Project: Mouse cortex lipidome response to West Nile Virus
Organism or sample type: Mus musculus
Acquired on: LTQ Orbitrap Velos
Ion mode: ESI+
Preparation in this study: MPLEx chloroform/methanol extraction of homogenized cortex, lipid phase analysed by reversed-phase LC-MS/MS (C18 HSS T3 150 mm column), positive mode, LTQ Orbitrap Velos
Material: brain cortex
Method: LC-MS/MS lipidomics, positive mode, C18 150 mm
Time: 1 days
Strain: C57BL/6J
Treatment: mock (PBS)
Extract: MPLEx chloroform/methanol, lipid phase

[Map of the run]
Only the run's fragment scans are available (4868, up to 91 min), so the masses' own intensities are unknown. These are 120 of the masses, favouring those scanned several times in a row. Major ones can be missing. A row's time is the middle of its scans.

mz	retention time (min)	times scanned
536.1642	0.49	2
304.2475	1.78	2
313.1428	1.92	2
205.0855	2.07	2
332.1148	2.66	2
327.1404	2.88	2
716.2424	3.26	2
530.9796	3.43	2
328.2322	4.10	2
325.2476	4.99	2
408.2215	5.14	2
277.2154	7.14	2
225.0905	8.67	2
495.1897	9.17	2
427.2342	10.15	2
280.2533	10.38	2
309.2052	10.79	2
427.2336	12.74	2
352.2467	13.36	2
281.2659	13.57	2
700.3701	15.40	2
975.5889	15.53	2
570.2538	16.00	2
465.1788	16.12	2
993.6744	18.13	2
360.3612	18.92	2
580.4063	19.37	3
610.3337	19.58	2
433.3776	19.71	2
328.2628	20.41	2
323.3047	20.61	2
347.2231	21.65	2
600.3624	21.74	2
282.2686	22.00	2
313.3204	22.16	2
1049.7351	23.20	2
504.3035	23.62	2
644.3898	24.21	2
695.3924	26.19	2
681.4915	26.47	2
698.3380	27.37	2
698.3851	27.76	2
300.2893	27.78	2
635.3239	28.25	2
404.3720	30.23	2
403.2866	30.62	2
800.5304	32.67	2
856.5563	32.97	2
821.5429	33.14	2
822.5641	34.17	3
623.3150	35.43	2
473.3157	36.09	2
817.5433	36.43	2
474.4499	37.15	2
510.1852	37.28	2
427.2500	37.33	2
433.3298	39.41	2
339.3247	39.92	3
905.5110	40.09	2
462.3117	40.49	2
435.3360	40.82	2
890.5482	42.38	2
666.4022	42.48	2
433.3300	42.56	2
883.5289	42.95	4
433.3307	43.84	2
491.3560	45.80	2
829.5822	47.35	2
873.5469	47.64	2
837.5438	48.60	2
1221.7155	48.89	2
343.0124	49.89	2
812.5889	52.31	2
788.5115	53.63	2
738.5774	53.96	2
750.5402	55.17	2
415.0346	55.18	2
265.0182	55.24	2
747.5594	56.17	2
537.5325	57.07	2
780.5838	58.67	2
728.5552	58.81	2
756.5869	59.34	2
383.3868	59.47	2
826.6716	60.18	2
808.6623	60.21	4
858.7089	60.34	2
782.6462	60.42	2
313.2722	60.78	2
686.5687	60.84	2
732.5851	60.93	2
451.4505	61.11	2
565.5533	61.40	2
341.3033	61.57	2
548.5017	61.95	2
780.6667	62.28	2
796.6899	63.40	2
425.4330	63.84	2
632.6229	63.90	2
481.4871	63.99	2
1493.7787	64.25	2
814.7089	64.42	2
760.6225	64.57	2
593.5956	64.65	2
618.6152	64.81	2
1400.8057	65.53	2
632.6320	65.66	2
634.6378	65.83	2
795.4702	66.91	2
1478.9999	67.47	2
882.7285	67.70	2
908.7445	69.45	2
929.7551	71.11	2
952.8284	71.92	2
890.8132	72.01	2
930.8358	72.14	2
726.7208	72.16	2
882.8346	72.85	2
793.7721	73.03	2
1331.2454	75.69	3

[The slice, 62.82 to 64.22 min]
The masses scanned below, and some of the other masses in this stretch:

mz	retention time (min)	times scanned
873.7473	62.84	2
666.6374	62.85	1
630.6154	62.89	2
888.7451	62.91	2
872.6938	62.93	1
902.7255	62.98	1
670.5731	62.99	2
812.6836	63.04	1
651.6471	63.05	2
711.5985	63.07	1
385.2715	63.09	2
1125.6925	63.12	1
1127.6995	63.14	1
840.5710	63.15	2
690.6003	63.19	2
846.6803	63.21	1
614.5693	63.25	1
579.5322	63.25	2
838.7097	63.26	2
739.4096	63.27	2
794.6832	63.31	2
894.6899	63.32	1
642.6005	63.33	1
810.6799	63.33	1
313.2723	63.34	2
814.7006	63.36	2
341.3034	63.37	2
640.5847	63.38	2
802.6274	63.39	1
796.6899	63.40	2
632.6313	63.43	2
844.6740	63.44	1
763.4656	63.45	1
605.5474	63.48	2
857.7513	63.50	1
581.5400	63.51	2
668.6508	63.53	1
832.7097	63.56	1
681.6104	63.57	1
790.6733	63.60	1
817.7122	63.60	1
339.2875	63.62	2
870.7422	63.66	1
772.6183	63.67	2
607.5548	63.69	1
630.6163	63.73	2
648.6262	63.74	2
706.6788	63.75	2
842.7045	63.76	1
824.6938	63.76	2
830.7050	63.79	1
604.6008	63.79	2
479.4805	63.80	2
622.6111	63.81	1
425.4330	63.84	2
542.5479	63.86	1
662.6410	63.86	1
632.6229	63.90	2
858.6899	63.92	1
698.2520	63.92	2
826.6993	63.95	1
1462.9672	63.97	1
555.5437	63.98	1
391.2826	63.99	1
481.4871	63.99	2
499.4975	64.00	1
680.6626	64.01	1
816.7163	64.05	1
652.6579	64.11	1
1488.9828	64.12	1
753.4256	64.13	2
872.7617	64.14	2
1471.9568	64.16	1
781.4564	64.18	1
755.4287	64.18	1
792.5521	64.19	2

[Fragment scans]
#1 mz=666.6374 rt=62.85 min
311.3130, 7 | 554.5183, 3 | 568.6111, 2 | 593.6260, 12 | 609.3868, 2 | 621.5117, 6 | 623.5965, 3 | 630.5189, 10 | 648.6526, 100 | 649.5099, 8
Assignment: Best ion formula, uncertain: C42H84NO4+. A better scan would help confirm this. Much of the strong signal is not assigned to this ion.

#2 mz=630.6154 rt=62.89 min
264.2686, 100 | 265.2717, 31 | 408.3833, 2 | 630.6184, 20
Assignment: C42H80NO2+; most likely C42H81NO3 as [M+H-H2O]+. No structure assigned.
Assigned peaks: 264.2686 = C18H34N+ | 630.6184 = C42H80NO2+ precursor

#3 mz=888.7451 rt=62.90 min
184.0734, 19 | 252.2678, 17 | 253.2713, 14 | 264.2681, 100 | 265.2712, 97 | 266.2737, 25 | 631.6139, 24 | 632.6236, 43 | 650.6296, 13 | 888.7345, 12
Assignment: Tentatively the lipid HexCer 45:0;O4 (C51H101NO10, [M+H]+).

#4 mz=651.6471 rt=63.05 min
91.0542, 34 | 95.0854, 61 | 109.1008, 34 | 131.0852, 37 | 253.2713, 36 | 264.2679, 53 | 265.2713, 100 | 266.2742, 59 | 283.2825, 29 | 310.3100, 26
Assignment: By mass alone: 131.0852 C10H11+, 109.1008 C8H13+, 95.0854 C7H11+, 91.0542 C7H7+.

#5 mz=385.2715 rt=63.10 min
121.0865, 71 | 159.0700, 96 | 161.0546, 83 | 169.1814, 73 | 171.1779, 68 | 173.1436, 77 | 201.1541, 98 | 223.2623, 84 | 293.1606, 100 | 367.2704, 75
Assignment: Composition C25H37O3+; not identified further. A better scan would help confirm this. Much of the strong signal is not assigned to this ion.

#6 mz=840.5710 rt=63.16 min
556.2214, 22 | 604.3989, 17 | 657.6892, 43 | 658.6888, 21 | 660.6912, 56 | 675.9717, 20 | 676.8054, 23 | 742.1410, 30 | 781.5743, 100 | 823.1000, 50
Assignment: Best ion formula, uncertain: C46H83NO10P+.

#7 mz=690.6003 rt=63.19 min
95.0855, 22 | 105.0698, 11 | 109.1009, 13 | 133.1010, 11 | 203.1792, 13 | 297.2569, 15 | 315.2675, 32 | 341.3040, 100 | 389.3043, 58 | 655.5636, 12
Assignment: The fragments point to diacylglycerol: DG 18:0_22:4, C43H76O5, [M+NH4]+.
Assigned peaks: 95.0855 = C7H11+ | 105.0698 = C8H9+ | 109.1009 = C8H13+ | 133.1010 = C10H13+ | 203.1792 = C15H23+ | 297.2569 = C22H33+ | 315.2675 = C22H35O+ | 341.3040 = C21H41O3+ | 389.3043 = C25H41O3+ | 655.5636 = C43H75O4+ (H2O + NH3 lost)

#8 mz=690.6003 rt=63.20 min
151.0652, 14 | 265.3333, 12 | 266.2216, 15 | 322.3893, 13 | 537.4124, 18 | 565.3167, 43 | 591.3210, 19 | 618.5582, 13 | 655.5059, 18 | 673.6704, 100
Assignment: Composition C43H80NO5+; not identified further. A better scan would help confirm this.

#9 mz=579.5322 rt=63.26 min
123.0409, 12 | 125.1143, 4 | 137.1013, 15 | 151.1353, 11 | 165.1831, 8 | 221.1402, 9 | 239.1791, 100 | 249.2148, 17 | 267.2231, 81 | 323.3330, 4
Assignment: Composition C37H71O4+; not identified further. A better scan would help confirm this.

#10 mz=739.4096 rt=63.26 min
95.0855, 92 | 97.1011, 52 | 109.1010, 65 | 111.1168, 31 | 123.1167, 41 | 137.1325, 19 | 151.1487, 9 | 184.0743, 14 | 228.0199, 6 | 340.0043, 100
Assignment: By mass alone: 151.1487 C11H19+, 137.1325 C10H17+, 123.1167 C9H15+, 111.1168 C8H15+, 109.1010 C8H13+, 97.1011 C7H13+, 95.0855 C7H11+.

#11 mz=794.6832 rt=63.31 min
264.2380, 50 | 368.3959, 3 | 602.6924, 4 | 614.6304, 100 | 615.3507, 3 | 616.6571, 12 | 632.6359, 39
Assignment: Composition C48H92NO7+; not identified further. A better scan would help confirm this.

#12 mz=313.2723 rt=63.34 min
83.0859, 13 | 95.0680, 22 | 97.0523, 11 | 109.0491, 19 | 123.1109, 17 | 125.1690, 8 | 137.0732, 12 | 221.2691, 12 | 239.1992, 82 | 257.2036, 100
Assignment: By mass alone: 109.0491 C3H9O4+, 83.0859 C6H11+.

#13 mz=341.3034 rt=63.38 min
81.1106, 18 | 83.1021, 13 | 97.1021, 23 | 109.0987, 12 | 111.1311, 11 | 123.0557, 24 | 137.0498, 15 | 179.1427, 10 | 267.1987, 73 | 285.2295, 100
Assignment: Composition C21H41O3+; not identified further. A better scan would help confirm this.

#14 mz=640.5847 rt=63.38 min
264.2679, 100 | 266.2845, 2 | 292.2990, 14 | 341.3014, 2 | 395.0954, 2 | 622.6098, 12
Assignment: Tentatively the lipid Cer 39:1;O4 (C39H77NO5, [M+H]+).
Assigned peaks: 264.2679 = C18H34N+ | 292.2990 = C20H38N+

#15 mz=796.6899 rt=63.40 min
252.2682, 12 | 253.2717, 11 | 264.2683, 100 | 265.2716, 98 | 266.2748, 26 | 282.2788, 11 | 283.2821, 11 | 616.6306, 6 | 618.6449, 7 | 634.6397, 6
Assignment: Best ion formula, uncertain: C48H92NO7+. The selected precursor is its M+2 isotope peak.

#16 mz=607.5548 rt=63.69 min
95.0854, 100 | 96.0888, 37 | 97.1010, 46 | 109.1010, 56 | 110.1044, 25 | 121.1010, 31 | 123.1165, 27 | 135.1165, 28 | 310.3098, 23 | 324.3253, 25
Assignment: By mass alone: 135.1165 C10H15+, 123.1165 C9H15+, 121.1010 C9H13+, 109.1010 C8H13+, 97.1010 C7H13+, 95.0854 C7H11+.

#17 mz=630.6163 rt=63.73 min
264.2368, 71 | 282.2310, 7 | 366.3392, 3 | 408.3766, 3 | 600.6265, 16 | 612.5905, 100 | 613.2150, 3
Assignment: Composition C42H80NO2+; not identified further. A better scan would help confirm this. Much of the strong signal is not assigned to this ion.

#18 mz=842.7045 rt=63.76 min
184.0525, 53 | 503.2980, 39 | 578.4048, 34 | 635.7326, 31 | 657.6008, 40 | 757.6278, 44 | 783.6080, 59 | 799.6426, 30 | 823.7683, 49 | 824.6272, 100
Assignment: Best ion formula, uncertain: C49H96NO9+. This ion alone may not settle the call.

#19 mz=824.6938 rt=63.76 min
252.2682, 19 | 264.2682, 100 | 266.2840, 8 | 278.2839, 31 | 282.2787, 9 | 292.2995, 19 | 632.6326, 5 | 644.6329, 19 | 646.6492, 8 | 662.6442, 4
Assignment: Lipid: HexCer 43:2;O2 (C49H93NO8, [M+H]+).
Assigned peaks: 252.2682 = C17H34N+ | 264.2682 = C18H34N+ | 266.2840 = C18H36N+ | 278.2839 = C19H36N+ | 282.2787 = C18H36NO+ | 292.2995 = C20H38N+ | 632.6326 = C42H82NO2+ (C7H12O6 lost) | 644.6329 = C43H82NO2+ (C6H12O6 lost) | 646.6492 = C43H84NO2+ (C6H10O6 lost) | 662.6442 = C43H84NO3+ (C6H10O5 lost)

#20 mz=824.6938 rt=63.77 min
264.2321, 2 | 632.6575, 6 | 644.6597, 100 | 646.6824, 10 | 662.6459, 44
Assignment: Composition C49H94NO8+; not identified further. A better scan would help confirm this.

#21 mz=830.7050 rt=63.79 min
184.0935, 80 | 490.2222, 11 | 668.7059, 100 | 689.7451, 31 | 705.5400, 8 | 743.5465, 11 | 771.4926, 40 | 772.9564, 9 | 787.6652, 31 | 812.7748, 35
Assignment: Best ion formula, uncertain: C48H96NO9+. A better scan would help confirm this.

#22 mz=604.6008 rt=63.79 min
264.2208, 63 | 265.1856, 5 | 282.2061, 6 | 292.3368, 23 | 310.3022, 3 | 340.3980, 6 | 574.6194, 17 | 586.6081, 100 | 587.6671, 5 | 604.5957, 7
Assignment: Composition C40H78NO2+; not identified further. A better scan would help confirm this. Much of the strong signal is not assigned to this ion.

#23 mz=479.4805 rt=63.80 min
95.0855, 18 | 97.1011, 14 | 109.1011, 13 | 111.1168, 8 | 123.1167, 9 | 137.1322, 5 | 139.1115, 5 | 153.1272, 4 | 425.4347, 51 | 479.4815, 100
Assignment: Best ion formula, uncertain: C32H63O2+.
Assigned peaks: 95.0855 = C7H11+ | 97.1011 = C7H13+ | 109.1011 = C8H13+ | 111.1168 = C8H15+ | 123.1167 = C9H15+ | 137.1322 = C10H17+ | 139.1115 = C9H15O+ | 153.1272 = C10H17O+ | 425.4347 = C28H57O2+ (C4H6 lost) | 479.4815 = C32H63O2+ precursor

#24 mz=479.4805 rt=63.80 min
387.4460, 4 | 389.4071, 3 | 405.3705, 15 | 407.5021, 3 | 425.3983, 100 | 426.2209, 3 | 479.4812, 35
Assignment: Best ion formula, uncertain: C32H63O2+. A better scan would help confirm this. Much of the strong signal is not assigned to this ion.

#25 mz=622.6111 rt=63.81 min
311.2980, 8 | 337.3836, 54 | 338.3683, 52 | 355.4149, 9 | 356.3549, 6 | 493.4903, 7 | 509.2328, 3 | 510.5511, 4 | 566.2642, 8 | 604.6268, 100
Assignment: Best ion formula, uncertain: C40H80NO3+. Much of the strong signal is not assigned to this ion.

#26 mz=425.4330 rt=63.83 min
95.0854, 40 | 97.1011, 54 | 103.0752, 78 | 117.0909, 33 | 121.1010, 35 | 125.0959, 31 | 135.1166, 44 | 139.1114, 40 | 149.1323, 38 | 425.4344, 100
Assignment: Composition C28H57O2+; not identified further.
Assigned peaks: 95.0854 = C7H11+ | 97.1011 = C7H13+ | 103.0752 = C5H11O2+ | 117.0909 = C6H13O2+ | 121.1010 = C9H13+ | 125.0959 = C8H13O+ | 135.1166 = C10H15+ | 139.1114 = C9H15O+ | 149.1323 = C11H17+ | 425.4344 = C28H57O2+ precursor

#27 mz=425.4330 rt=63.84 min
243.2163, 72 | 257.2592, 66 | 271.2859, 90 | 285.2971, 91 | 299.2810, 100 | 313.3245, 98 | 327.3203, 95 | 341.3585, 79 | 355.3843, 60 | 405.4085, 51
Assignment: Composition C28H57O2+; not identified further. A better scan would help confirm this. Much of the strong signal is not assigned to this ion.

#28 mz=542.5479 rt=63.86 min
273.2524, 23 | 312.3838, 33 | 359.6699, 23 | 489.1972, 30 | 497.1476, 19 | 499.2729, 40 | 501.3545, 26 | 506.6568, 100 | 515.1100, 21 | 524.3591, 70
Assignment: Best ion formula, uncertain: C34H72NO3+. A better scan would help confirm this.

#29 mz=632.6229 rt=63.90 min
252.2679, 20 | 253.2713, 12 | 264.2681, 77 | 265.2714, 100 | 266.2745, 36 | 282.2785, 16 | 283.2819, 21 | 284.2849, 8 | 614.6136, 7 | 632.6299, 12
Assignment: Best ion formula, uncertain: C42H80NO2+. The selected precursor is its M+2 isotope peak.

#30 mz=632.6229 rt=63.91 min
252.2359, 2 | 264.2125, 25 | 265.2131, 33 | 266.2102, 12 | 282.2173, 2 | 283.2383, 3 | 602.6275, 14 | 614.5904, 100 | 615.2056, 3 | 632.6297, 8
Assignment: Best ion formula, uncertain: C42H80NO2+. The selected precursor is its M+2 isotope peak.

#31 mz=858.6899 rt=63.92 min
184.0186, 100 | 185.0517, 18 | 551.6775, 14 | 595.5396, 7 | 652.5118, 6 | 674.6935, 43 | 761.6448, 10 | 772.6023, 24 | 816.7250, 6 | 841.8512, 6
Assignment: Best ion formula, uncertain: C49H97NO8P+. A better scan would help confirm this.

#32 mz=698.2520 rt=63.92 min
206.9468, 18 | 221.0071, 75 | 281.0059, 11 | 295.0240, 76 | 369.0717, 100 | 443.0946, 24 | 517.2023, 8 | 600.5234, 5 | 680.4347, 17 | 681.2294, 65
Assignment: Likely siloxane background ion. A better scan would help confirm this.

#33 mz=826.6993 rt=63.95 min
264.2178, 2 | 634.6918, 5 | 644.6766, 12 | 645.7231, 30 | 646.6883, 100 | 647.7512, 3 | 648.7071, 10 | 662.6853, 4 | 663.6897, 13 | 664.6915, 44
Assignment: Tentatively the lipid HexCer 43:2;O2 (C49H93NO8, [M+H]+). The selected precursor is its M+2 isotope peak.

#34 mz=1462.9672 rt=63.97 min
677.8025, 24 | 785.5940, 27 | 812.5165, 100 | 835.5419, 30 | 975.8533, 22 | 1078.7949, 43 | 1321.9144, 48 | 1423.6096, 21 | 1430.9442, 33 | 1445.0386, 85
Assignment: Best ion formula, uncertain: C81H142NO17P2+. Much of the strong signal is not assigned to this ion.

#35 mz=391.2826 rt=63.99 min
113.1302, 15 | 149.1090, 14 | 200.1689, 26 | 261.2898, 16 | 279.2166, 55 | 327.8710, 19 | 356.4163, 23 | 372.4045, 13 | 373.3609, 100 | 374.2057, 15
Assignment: Best ion formula, uncertain: C24H39O4+. A better scan would help confirm this.

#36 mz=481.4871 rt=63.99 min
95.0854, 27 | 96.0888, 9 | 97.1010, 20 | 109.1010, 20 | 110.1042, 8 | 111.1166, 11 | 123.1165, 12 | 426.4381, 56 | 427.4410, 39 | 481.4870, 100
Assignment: By mass alone: 123.1165 C9H15+, 111.1166 C8H15+, 109.1010 C8H13+, 97.1010 C7H13+, 95.0854 C7H11+.

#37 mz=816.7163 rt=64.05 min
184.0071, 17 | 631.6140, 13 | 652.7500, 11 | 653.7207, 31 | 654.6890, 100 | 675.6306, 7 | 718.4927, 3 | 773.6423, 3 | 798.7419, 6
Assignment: Tentatively the lipid HexCer 42:0;O2 (C48H95NO8, [M+H]+). The selected precursor is its M+2 isotope peak.

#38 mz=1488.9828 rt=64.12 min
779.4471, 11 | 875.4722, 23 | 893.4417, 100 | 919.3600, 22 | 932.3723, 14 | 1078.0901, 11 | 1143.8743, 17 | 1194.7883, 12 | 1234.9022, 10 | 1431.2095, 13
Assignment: Best ion formula, uncertain: C83H144NO17P2+. Much of the strong signal is not assigned to this ion.

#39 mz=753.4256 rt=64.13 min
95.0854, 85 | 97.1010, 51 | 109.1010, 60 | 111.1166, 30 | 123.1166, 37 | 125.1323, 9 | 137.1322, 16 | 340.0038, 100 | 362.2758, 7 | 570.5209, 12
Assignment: By mass alone: 137.1322 C10H17+, 125.1323 C9H17+, 123.1166 C9H15+, 111.1166 C8H15+, 109.1010 C8H13+, 97.1010 C7H13+, 95.0854 C7H11+.

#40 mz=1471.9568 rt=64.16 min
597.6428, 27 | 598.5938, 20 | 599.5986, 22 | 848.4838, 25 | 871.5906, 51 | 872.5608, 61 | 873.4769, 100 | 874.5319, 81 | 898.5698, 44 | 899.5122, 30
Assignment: Best ion formula, uncertain: C81H142NaO17P2+. A better scan would help confirm this. Much of the strong signal is not assigned to this ion.

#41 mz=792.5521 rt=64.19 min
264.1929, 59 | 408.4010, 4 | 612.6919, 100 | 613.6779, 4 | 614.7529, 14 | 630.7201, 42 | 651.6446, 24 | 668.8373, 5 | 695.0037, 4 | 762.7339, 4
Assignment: Composition C45H79NO8P+; not identified further. A better scan would help confirm this. Much of the strong signal is not assigned to this ion.

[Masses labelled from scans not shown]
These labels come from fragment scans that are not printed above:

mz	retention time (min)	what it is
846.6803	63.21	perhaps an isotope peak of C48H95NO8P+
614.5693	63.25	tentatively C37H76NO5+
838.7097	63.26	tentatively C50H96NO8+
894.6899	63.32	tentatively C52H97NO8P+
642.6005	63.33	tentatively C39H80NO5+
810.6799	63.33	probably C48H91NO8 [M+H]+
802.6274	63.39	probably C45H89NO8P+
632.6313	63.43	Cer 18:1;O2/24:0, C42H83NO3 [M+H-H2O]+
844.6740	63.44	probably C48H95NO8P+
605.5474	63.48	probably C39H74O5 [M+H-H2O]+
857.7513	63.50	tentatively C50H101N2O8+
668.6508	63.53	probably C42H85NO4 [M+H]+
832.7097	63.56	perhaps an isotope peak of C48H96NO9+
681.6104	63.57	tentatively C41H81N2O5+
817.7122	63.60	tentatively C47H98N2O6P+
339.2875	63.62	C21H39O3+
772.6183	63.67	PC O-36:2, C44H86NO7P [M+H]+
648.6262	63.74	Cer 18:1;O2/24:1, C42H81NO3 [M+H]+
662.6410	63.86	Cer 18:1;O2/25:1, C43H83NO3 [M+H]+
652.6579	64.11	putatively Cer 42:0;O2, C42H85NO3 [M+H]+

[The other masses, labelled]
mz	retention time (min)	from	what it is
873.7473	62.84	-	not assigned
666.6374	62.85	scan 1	tentatively C42H84NO4+ (the spectrum may be mixed)
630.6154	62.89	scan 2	probably C42H81NO3 [M+H-H2O]+
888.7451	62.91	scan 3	tentatively HexCer 45:0;O4, C51H101NO10 [M+H]+
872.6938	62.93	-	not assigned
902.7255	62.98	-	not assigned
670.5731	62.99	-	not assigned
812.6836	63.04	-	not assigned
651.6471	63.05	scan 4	not assigned
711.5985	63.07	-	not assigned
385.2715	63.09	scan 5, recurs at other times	probably C25H37O3+ (the spectrum may be mixed) (perhaps background, or a peak's tail)
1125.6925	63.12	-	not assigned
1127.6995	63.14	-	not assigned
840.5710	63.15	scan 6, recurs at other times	tentatively C46H83NO10P+ (perhaps background, or a peak's tail)
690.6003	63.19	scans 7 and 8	DG 18:0_22:4, C43H76O5 [M+NH4]+
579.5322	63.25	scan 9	probably C37H71O4+
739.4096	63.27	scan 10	not assigned
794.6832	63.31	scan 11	probably C48H92NO7+
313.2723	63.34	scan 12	not assigned
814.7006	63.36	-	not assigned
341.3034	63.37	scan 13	probably C21H41O3+
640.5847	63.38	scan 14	tentatively Cer 39:1;O4, C39H77NO5 [M+H]+
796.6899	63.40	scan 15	perhaps an isotope peak of C48H92NO7+
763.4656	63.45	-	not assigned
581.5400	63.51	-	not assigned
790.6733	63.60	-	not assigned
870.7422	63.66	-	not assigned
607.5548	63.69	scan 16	not assigned
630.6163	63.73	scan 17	probably C42H80NO2+ (the spectrum may be mixed)
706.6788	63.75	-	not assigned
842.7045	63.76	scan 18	tentatively C49H96NO9+
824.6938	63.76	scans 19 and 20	HexCer 43:2;O2, C49H93NO8 [M+H]+
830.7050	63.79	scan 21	tentatively C48H96NO9+
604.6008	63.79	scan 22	probably C40H78NO2+ (the spectrum may be mixed)
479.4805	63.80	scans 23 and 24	tentatively C32H63O2+
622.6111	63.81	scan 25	tentatively C40H80NO3+ (the spectrum may be mixed)
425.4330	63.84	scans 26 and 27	C28H57O2+
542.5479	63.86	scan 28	tentatively C34H72NO3+
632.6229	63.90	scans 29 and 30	perhaps an isotope peak of C42H80NO2+
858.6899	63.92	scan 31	tentatively C49H97NO8P+
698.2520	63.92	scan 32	probably a siloxane background ion
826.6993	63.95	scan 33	perhaps an isotope peak of C49H94NO8+
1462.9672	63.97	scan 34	tentatively C81H142NO17P2+ (the spectrum may be mixed)
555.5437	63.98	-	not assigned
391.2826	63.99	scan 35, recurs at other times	tentatively C24H39O4+ (perhaps background, or a peak's tail)
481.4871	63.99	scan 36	not assigned
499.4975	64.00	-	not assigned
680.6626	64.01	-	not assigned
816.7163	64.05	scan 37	perhaps an isotope peak of C48H96NO8+
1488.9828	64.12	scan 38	tentatively C83H144NO17P2+ (the spectrum may be mixed)
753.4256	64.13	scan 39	not assigned
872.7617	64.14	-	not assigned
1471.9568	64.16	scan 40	tentatively C81H142NaO17P2+ (the spectrum may be mixed)
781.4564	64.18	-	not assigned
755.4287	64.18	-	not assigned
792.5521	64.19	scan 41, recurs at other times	probably C45H79NO8P+ (the spectrum may be mixed) (perhaps background, or a peak's tail)